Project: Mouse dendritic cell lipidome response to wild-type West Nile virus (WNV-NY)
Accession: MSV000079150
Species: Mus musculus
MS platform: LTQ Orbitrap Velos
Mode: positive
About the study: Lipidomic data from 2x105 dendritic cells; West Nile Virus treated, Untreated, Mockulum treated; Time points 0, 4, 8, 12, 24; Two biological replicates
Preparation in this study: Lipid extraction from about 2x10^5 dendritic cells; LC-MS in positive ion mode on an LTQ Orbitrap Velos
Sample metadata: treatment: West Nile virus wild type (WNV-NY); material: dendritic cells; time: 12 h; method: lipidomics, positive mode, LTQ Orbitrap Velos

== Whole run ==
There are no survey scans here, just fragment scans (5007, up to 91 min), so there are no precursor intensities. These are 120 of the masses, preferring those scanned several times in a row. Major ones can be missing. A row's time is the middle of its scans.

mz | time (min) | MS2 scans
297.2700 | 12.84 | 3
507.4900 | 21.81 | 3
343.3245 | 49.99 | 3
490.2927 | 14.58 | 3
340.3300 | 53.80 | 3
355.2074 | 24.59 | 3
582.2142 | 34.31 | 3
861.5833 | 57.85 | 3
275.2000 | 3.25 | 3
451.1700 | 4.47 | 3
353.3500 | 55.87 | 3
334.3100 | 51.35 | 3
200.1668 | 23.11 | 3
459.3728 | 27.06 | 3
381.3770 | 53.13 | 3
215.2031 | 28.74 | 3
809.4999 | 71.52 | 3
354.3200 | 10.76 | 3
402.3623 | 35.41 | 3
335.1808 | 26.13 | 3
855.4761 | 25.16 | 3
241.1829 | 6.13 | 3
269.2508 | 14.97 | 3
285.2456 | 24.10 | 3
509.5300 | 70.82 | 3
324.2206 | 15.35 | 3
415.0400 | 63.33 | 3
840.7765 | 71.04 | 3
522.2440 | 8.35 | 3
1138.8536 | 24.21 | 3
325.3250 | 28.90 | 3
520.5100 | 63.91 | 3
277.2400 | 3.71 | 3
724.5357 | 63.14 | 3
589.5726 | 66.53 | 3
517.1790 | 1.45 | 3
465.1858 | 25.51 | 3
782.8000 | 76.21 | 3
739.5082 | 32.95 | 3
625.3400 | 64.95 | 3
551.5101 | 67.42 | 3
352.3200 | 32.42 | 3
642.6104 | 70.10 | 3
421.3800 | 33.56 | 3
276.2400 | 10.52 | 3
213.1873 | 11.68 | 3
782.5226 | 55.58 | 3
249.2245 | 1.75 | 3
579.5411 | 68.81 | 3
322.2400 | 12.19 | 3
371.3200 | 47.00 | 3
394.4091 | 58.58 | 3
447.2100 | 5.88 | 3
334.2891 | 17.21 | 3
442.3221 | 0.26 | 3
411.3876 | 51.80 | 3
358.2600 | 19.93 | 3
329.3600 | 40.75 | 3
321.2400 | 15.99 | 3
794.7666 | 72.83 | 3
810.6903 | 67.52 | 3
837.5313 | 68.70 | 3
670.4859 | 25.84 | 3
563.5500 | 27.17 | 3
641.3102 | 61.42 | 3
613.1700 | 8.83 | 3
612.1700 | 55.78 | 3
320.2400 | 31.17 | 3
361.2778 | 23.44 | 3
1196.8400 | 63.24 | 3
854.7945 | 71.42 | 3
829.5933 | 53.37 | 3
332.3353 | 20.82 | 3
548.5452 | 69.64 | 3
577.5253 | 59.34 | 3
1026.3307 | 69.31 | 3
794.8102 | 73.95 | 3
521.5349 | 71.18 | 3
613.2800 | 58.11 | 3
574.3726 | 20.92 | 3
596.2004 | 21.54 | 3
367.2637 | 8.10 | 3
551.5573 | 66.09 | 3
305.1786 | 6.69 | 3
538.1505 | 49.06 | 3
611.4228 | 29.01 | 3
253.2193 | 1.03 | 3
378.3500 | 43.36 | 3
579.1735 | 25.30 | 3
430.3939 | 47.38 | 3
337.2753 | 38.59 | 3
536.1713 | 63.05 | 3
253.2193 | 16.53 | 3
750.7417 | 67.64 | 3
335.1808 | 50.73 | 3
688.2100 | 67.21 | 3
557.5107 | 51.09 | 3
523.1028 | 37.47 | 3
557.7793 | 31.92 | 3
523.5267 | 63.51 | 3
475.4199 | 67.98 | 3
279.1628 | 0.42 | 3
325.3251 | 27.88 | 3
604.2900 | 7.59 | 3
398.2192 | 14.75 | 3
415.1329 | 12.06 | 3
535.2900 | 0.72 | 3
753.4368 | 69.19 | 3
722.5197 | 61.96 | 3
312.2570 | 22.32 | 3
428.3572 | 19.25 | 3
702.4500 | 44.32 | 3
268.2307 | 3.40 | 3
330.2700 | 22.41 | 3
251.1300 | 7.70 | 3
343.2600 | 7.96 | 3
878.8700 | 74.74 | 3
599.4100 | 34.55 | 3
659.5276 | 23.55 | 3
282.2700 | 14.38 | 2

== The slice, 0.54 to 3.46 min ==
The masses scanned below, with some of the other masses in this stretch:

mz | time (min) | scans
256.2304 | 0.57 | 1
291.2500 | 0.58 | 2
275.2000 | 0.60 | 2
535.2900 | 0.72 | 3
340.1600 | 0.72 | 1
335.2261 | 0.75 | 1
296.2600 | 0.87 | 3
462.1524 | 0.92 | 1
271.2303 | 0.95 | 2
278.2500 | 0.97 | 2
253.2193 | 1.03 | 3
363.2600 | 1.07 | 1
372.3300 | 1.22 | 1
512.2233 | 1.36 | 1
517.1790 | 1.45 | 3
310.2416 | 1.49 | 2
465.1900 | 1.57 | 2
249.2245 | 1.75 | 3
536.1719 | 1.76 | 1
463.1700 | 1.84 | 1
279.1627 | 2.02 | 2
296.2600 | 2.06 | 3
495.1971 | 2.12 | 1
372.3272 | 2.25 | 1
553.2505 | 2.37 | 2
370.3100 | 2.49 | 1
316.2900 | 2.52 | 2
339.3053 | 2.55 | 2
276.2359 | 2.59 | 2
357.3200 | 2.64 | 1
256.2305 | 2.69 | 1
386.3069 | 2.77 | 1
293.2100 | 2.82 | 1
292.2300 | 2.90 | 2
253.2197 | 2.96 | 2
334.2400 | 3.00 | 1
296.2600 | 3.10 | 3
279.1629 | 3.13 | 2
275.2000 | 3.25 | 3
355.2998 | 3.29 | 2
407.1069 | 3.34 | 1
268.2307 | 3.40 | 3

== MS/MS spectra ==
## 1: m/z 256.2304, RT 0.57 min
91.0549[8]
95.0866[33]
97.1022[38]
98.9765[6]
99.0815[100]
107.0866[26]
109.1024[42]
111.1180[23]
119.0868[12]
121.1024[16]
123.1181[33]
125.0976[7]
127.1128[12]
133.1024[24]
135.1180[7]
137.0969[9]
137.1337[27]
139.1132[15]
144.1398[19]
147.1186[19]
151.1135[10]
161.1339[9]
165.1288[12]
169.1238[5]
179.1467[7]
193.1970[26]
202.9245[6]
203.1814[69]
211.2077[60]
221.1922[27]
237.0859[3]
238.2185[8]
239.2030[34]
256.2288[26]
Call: Ion formula C15H30NO2+; adduct and structure open.
Peak formulas, by exact mass: 91.0549 = C7H7+; 95.0866 = C7H11+; 97.1022 = C7H13+; 99.0815 = C6H11O+; 107.0866 = C8H11+; 109.1024 = C8H13+; 111.1180 = C8H15+; 119.0868 = C9H11+; 121.1024 = C9H13+; 123.1181 = C9H15+; 125.0976 = C8H13O+; 127.1128 = C8H15O+; 133.1024 = C10H13+; 135.1180 = C10H15+; 137.0969 = C9H13O+; 137.1337 = C10H17+; 139.1132 = C9H15O+; 161.1339 = C12H17+; 169.1238 = C10H17O2+ (loss of C5H13N); 179.1467 = C12H19O+; 193.1970 = C14H25+ (loss of CH5NO2); 203.1814 = C15H23+ (loss of 2 H2O + NH3); 211.2077 = C14H27O+ (loss of CH3NO); 221.1922 = C15H25O+ (loss of H2O + NH3); 238.2185 = C15H28NO+ (loss of H2O); 239.2030 = C15H27O2+ (loss of NH3); 256.2288 = C15H30NO2+ (precursor)

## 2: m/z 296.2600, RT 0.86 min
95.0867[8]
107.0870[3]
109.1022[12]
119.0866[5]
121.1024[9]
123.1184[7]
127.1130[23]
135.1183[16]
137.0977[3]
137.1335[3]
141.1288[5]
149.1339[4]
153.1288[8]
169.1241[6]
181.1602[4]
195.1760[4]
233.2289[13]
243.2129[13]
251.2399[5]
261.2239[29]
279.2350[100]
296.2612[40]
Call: Ion formula C18H34NO2+; adduct and structure open.
Peak formulas, by exact mass: 95.0867 = C7H11+; 109.1022 = C8H13+; 119.0866 = C9H11+; 121.1024 = C9H13+; 123.1184 = C9H15+; 127.1130 = C8H15O+; 135.1183 = C10H15+; 141.1288 = C9H17O+; 149.1339 = C11H17+; 153.1288 = C10H17O+; 169.1241 = C10H17O2+; 195.1760 = C13H23O+; 233.2289 = C17H29+ (loss of CH5NO2); 243.2129 = C18H27+ (loss of 2 H2O + NH3); 251.2399 = C17H31O+ (loss of CH3NO); 261.2239 = C18H29O+ (loss of H2O + NH3); 279.2350 = C18H31O2+ (loss of NH3); 296.2612 = C18H34NO2+ (precursor)

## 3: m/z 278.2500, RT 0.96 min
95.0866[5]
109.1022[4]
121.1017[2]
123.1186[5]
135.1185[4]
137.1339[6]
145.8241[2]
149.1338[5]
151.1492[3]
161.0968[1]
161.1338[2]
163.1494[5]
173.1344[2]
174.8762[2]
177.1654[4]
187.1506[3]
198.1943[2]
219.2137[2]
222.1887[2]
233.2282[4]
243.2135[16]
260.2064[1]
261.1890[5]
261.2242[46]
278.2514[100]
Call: Ion formula C18H32NO+; adduct and structure open.
Peak formulas, by exact mass: 95.0866 = C7H11+; 109.1022 = C8H13+; 121.1017 = C9H13+; 123.1186 = C9H15+; 135.1185 = C10H15+; 137.1339 = C10H17+; 149.1338 = C11H17+; 151.1492 = C11H19+; 161.1338 = C12H17+; 163.1494 = C12H19+; 177.1654 = C13H21+; 219.2137 = C16H27+ (loss of C2H5NO); 233.2282 = C17H29+ (loss of CH3NO); 243.2135 = C18H27+ (loss of H2O + NH3); 261.2242 = C18H29O+ (loss of NH3); 278.2514 = C18H32NO+ (precursor)

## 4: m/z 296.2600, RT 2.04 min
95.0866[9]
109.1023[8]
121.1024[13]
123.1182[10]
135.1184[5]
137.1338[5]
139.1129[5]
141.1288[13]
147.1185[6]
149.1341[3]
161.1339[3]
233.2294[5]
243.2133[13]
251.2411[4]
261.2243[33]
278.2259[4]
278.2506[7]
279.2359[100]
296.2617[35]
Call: Ion formula C18H34NO2+; adduct and structure open.
Peak formulas, by exact mass: 95.0866 = C7H11+; 109.1023 = C8H13+; 121.1024 = C9H13+; 123.1182 = C9H15+; 135.1184 = C10H15+; 137.1338 = C10H17+; 139.1129 = C9H15O+; 141.1288 = C9H17O+; 147.1185 = C11H15+; 233.2294 = C17H29+ (loss of CH5NO2); 243.2133 = C18H27+ (loss of 2 H2O + NH3); 251.2411 = C17H31O+ (loss of CH3NO); 261.2243 = C18H29O+ (loss of H2O + NH3); 278.2506 = C18H32NO+ (loss of H2O); 279.2359 = C18H31O2+ (loss of NH3); 296.2617 = C18H34NO2+ (precursor)

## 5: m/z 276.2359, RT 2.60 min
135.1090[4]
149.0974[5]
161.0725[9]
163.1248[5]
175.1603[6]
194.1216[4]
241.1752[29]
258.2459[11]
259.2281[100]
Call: Ion formula C18H30NO+; adduct and structure open. A better scan would help confirm this.

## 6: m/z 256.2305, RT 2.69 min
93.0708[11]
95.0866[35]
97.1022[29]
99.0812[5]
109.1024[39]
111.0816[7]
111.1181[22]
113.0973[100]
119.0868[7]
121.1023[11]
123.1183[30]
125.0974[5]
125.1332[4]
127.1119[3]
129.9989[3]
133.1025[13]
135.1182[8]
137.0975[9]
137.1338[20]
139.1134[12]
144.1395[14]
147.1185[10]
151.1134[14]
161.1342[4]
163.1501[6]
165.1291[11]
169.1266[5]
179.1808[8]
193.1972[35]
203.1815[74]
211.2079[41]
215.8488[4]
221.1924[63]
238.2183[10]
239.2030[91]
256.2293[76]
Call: Ion formula C15H30NO2+; adduct and structure open.
Peak formulas, by exact mass: 93.0708 = C7H9+; 95.0866 = C7H11+; 97.1022 = C7H13+; 99.0812 = C6H11O+; 109.1024 = C8H13+; 111.0816 = C7H11O+; 111.1181 = C8H15+; 113.0973 = C7H13O+; 119.0868 = C9H11+; 121.1023 = C9H13+; 123.1183 = C9H15+; 125.0974 = C8H13O+; 125.1332 = C9H17+; 133.1025 = C10H13+; 135.1182 = C10H15+; 137.0975 = C9H13O+; 137.1338 = C10H17+; 139.1134 = C9H15O+; 144.1395 = C8H18NO+; 163.1501 = C12H19+; 179.1808 = C13H23+ (loss of C2H7NO2); 193.1972 = C14H25+ (loss of CH5NO2); 203.1815 = C15H23+ (loss of 2 H2O + NH3); 211.2079 = C14H27O+ (loss of CH3NO); 221.1924 = C15H25O+ (loss of H2O + NH3); 238.2183 = C15H28NO+ (loss of H2O); 239.2030 = C15H27O2+ (loss of NH3); 256.2293 = C15H30NO2+ (precursor)

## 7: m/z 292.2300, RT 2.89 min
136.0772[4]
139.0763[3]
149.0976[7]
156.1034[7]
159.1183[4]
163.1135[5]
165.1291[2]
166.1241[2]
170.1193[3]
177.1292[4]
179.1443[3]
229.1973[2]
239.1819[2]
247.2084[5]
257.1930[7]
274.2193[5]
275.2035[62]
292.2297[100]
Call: Ion formula C18H30NO2+; adduct and structure open.
Peak formulas, by exact mass: 136.0772 = C8H10NO+; 139.0763 = C8H11O2+; 149.0976 = C10H13O+; 156.1034 = C8H14NO2+; 159.1183 = C12H15+; 163.1135 = C11H15O+; 170.1193 = C9H16NO2+; 177.1292 = C12H17O+; 179.1443 = C12H19O+; 239.1819 = C18H23+ (loss of 2 H2O + NH3); 247.2084 = C17H27O+ (loss of CH3NO); 257.1930 = C18H25O+ (loss of H2O + NH3); 274.2193 = C18H28NO+ (loss of H2O); 275.2035 = C18H27O2+ (loss of NH3); 292.2297 = C18H30NO2+ (precursor)

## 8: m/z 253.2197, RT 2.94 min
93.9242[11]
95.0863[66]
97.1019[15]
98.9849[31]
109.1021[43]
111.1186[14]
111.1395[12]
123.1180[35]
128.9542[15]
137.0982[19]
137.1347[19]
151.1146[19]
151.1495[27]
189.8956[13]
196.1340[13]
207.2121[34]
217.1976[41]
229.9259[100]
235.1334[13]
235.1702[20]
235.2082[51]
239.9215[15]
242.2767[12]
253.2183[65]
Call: Best ion formula, uncertain: C16H29O2+.
Peak formulas, by exact mass: 95.0863 = C7H11+; 97.1019 = C7H13+; 109.1021 = C8H13+; 111.1186 = C8H15+; 123.1180 = C9H15+; 137.0982 = C9H13O+; 137.1347 = C10H17+; 151.1146 = C10H15O+; 151.1495 = C11H19+; 207.2121 = C15H27+ (loss of CH2O2); 217.1976 = C16H25+ (loss of 2 H2O); 235.2082 = C16H27O+ (loss of H2O); 253.2183 = C16H29O2+ (precursor)

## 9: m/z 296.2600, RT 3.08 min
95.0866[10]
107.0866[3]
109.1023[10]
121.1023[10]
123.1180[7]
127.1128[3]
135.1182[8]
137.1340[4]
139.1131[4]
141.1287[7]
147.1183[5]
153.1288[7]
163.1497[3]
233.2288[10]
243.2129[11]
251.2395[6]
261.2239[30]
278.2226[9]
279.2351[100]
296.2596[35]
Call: Best ion formula, uncertain: C18H34NO2+.
Peak formulas, by exact mass: 95.0866 = C7H11+; 109.1023 = C8H13+; 121.1023 = C9H13+; 123.1180 = C9H15+; 135.1182 = C10H15+; 137.1340 = C10H17+; 141.1287 = C9H17O+; 147.1183 = C11H15+; 153.1288 = C10H17O+; 233.2288 = C17H29+ (loss of CH5NO2); 243.2129 = C18H27+ (loss of 2 H2O + NH3); 251.2395 = C17H31O+ (loss of CH3NO); 261.2239 = C18H29O+ (loss of H2O + NH3); 279.2351 = C18H31O2+ (loss of NH3); 296.2596 = C18H34NO2+ (precursor)

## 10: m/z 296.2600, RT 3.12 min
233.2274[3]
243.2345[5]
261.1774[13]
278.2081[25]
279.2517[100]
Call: Best ion formula, uncertain: C18H34NO2+. A better scan would help confirm this. Some main peaks are unassigned, so the spectrum may be mixed.

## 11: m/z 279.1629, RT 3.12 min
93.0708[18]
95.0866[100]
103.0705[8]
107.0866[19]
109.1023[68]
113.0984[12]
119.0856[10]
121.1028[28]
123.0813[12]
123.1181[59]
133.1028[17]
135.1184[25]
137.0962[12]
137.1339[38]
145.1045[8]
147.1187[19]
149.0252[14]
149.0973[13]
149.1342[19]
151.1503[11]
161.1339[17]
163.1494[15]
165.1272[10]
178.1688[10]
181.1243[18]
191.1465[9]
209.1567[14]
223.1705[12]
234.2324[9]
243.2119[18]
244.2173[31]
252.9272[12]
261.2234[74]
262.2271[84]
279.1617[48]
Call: Likely formula C16H22O4 ([M+H]+, ion C16H23O4+). Class: Benzene and substituted derivatives.
Possible structures for C16H22O4 [M+H]+ (probability): 0.14 Dibutyl phthalate, CCCCOC(=O)c1ccccc1C(=O)OCCCC; 0.11 Diisobutyl phthalate, CC(C)COC(=O)c1ccccc1C(=O)OCC(C)C; 0.04 MEHP, CCCCC(CC)COC(=O)c1ccccc1C(=O)O; 0.03 Octyl hydrogen phthalate, CCCCCCCCOC(=O)c1ccccc1C(=O)O; 0.68 something else
Peak formulas, by exact mass: 93.0708 = C7H9+; 95.0866 = C7H11+; 107.0866 = C8H11+; 109.1023 = C8H13+; 113.0984 = C7H13O+; 119.0856 = C9H11+; 121.1028 = C9H13+; 123.0813 = C8H11O+; 123.1181 = C9H15+; 133.1028 = C10H13+; 135.1184 = C10H15+; 137.0962 = C9H13O+; 137.1339 = C10H17+; 145.1045 = C11H13+; 147.1187 = C11H15+; 149.0252 = C8H5O3+; 149.0973 = C10H13O+; 149.1342 = C11H17+; 151.1503 = C11H19+; 161.1339 = C12H17+; 163.1494 = C12H19+; 165.1272 = C11H17O+; 181.1243 = C11H17O2+ (loss of C5H6O2); 191.1465 = C13H19O+ (loss of C3H4O3); 209.1567 = C13H21O2+ (loss of C3H2O2); 223.1705 = C14H23O2+ (loss of C2O2); 279.1617 = C16H23O4+ (precursor)

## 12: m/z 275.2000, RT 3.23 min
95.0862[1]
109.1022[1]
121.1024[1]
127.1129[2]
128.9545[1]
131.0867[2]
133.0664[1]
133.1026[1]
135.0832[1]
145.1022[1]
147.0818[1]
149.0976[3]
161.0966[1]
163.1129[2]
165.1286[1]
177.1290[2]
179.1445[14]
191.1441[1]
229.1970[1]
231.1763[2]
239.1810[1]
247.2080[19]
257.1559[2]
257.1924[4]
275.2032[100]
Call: Best ion formula, uncertain: C18H27O2+.
Peak formulas, by exact mass: 109.1022 = C8H13+; 127.1129 = C8H15O+; 131.0867 = C10H11+; 133.0664 = C9H9O+; 145.1022 = C11H13+; 147.0818 = C10H11O+; 149.0976 = C10H13O+; 163.1129 = C11H15O+; 165.1286 = C11H17O+; 177.1290 = C12H17O+ (loss of C6H10O); 179.1445 = C12H19O+ (loss of C6H8O); 229.1970 = C17H25+ (loss of CH2O2); 231.1763 = C16H23O+ (loss of C2H4O); 239.1810 = C18H23+ (loss of 2 H2O); 247.2080 = C17H27O+ (loss of CO); 257.1924 = C18H25O+ (loss of H2O); 275.2032 = C18H27O2+ (precursor)

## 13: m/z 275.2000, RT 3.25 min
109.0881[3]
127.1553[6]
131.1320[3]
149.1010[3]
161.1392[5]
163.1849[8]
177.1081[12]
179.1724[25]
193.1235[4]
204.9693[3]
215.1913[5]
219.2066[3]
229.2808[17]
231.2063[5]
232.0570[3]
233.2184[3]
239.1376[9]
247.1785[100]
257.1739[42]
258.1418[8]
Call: Best ion formula, uncertain: C18H27O2+. A better scan would help confirm this. Some main peaks are unassigned, so the spectrum may be mixed.

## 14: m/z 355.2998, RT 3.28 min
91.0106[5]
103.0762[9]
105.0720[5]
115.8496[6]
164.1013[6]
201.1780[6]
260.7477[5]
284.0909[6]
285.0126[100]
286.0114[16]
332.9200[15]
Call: Reads as siloxane background ion.

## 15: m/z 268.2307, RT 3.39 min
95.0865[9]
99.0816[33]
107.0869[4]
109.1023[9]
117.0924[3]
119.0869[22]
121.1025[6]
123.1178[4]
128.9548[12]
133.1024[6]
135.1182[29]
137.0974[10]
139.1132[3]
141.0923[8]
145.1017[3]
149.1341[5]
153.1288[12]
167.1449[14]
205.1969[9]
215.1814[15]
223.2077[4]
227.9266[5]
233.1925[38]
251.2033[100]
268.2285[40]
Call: Ion formula C16H30NO2+; adduct and structure open.
Peak formulas, by exact mass: 95.0865 = C7H11+; 99.0816 = C6H11O+; 109.1023 = C8H13+; 119.0869 = C9H11+; 121.1025 = C9H13+; 123.1178 = C9H15+; 133.1024 = C10H13+; 135.1182 = C10H15+; 137.0974 = C9H13O+; 141.0923 = C8H13O2+; 149.1341 = C11H17+; 153.1288 = C10H17O+; 167.1449 = C11H19O+; 205.1969 = C15H25+ (loss of CH5NO2); 215.1814 = C16H23+ (loss of 2 H2O + NH3); 233.1925 = C16H25O+ (loss of H2O + NH3); 251.2033 = C16H27O2+ (loss of NH3); 268.2285 = C16H30NO2+ (precursor)

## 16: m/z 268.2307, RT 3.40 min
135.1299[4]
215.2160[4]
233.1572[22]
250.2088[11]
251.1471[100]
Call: Ion formula C16H30NO2+; adduct and structure open. A better scan would help confirm this. Some main peaks are unassigned, so the spectrum may be mixed.

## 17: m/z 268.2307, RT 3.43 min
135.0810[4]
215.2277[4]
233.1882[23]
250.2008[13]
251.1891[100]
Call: Ion formula C16H30NO2+; adduct and structure open. A better scan would help confirm this.

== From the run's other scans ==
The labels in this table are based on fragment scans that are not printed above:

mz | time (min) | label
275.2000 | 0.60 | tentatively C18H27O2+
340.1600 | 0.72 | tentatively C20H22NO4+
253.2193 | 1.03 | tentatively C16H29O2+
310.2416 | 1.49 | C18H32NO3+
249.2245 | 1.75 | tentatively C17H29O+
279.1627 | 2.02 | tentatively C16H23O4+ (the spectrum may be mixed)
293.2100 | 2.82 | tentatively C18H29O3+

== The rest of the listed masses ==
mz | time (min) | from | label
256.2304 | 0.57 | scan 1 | C15H30NO2+
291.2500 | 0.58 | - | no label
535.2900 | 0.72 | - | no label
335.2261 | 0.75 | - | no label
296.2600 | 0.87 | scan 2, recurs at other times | C18H34NO2+ (perhaps background, or a peak's tail)
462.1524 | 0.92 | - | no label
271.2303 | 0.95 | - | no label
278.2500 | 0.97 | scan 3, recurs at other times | C18H32NO+ (perhaps background, or a peak's tail)
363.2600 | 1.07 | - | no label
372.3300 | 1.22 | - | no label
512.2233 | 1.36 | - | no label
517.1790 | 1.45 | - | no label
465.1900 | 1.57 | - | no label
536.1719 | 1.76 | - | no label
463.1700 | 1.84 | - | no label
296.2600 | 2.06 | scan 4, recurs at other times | C18H34NO2+ (perhaps background, or a peak's tail)
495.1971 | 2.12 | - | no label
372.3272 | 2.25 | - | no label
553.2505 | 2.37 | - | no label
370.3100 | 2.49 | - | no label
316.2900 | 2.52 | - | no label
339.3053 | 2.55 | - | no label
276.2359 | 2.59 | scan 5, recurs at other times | probably C18H30NO+ (perhaps background, or a peak's tail)
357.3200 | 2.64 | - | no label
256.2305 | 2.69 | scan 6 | C15H30NO2+
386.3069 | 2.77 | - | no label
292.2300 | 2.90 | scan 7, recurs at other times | C18H30NO2+ (perhaps background, or a peak's tail)
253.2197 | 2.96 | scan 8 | tentatively C16H29O2+
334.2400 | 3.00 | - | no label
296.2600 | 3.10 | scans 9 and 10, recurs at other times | tentatively C18H34NO2+ (perhaps background, or a peak's tail)
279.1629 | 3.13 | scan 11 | probably C16H22O4 [M+H]+
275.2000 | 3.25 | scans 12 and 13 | tentatively C18H27O2+
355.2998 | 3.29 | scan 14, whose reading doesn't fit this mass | no label
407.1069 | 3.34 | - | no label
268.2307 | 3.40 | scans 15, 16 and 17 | C16H30NO2+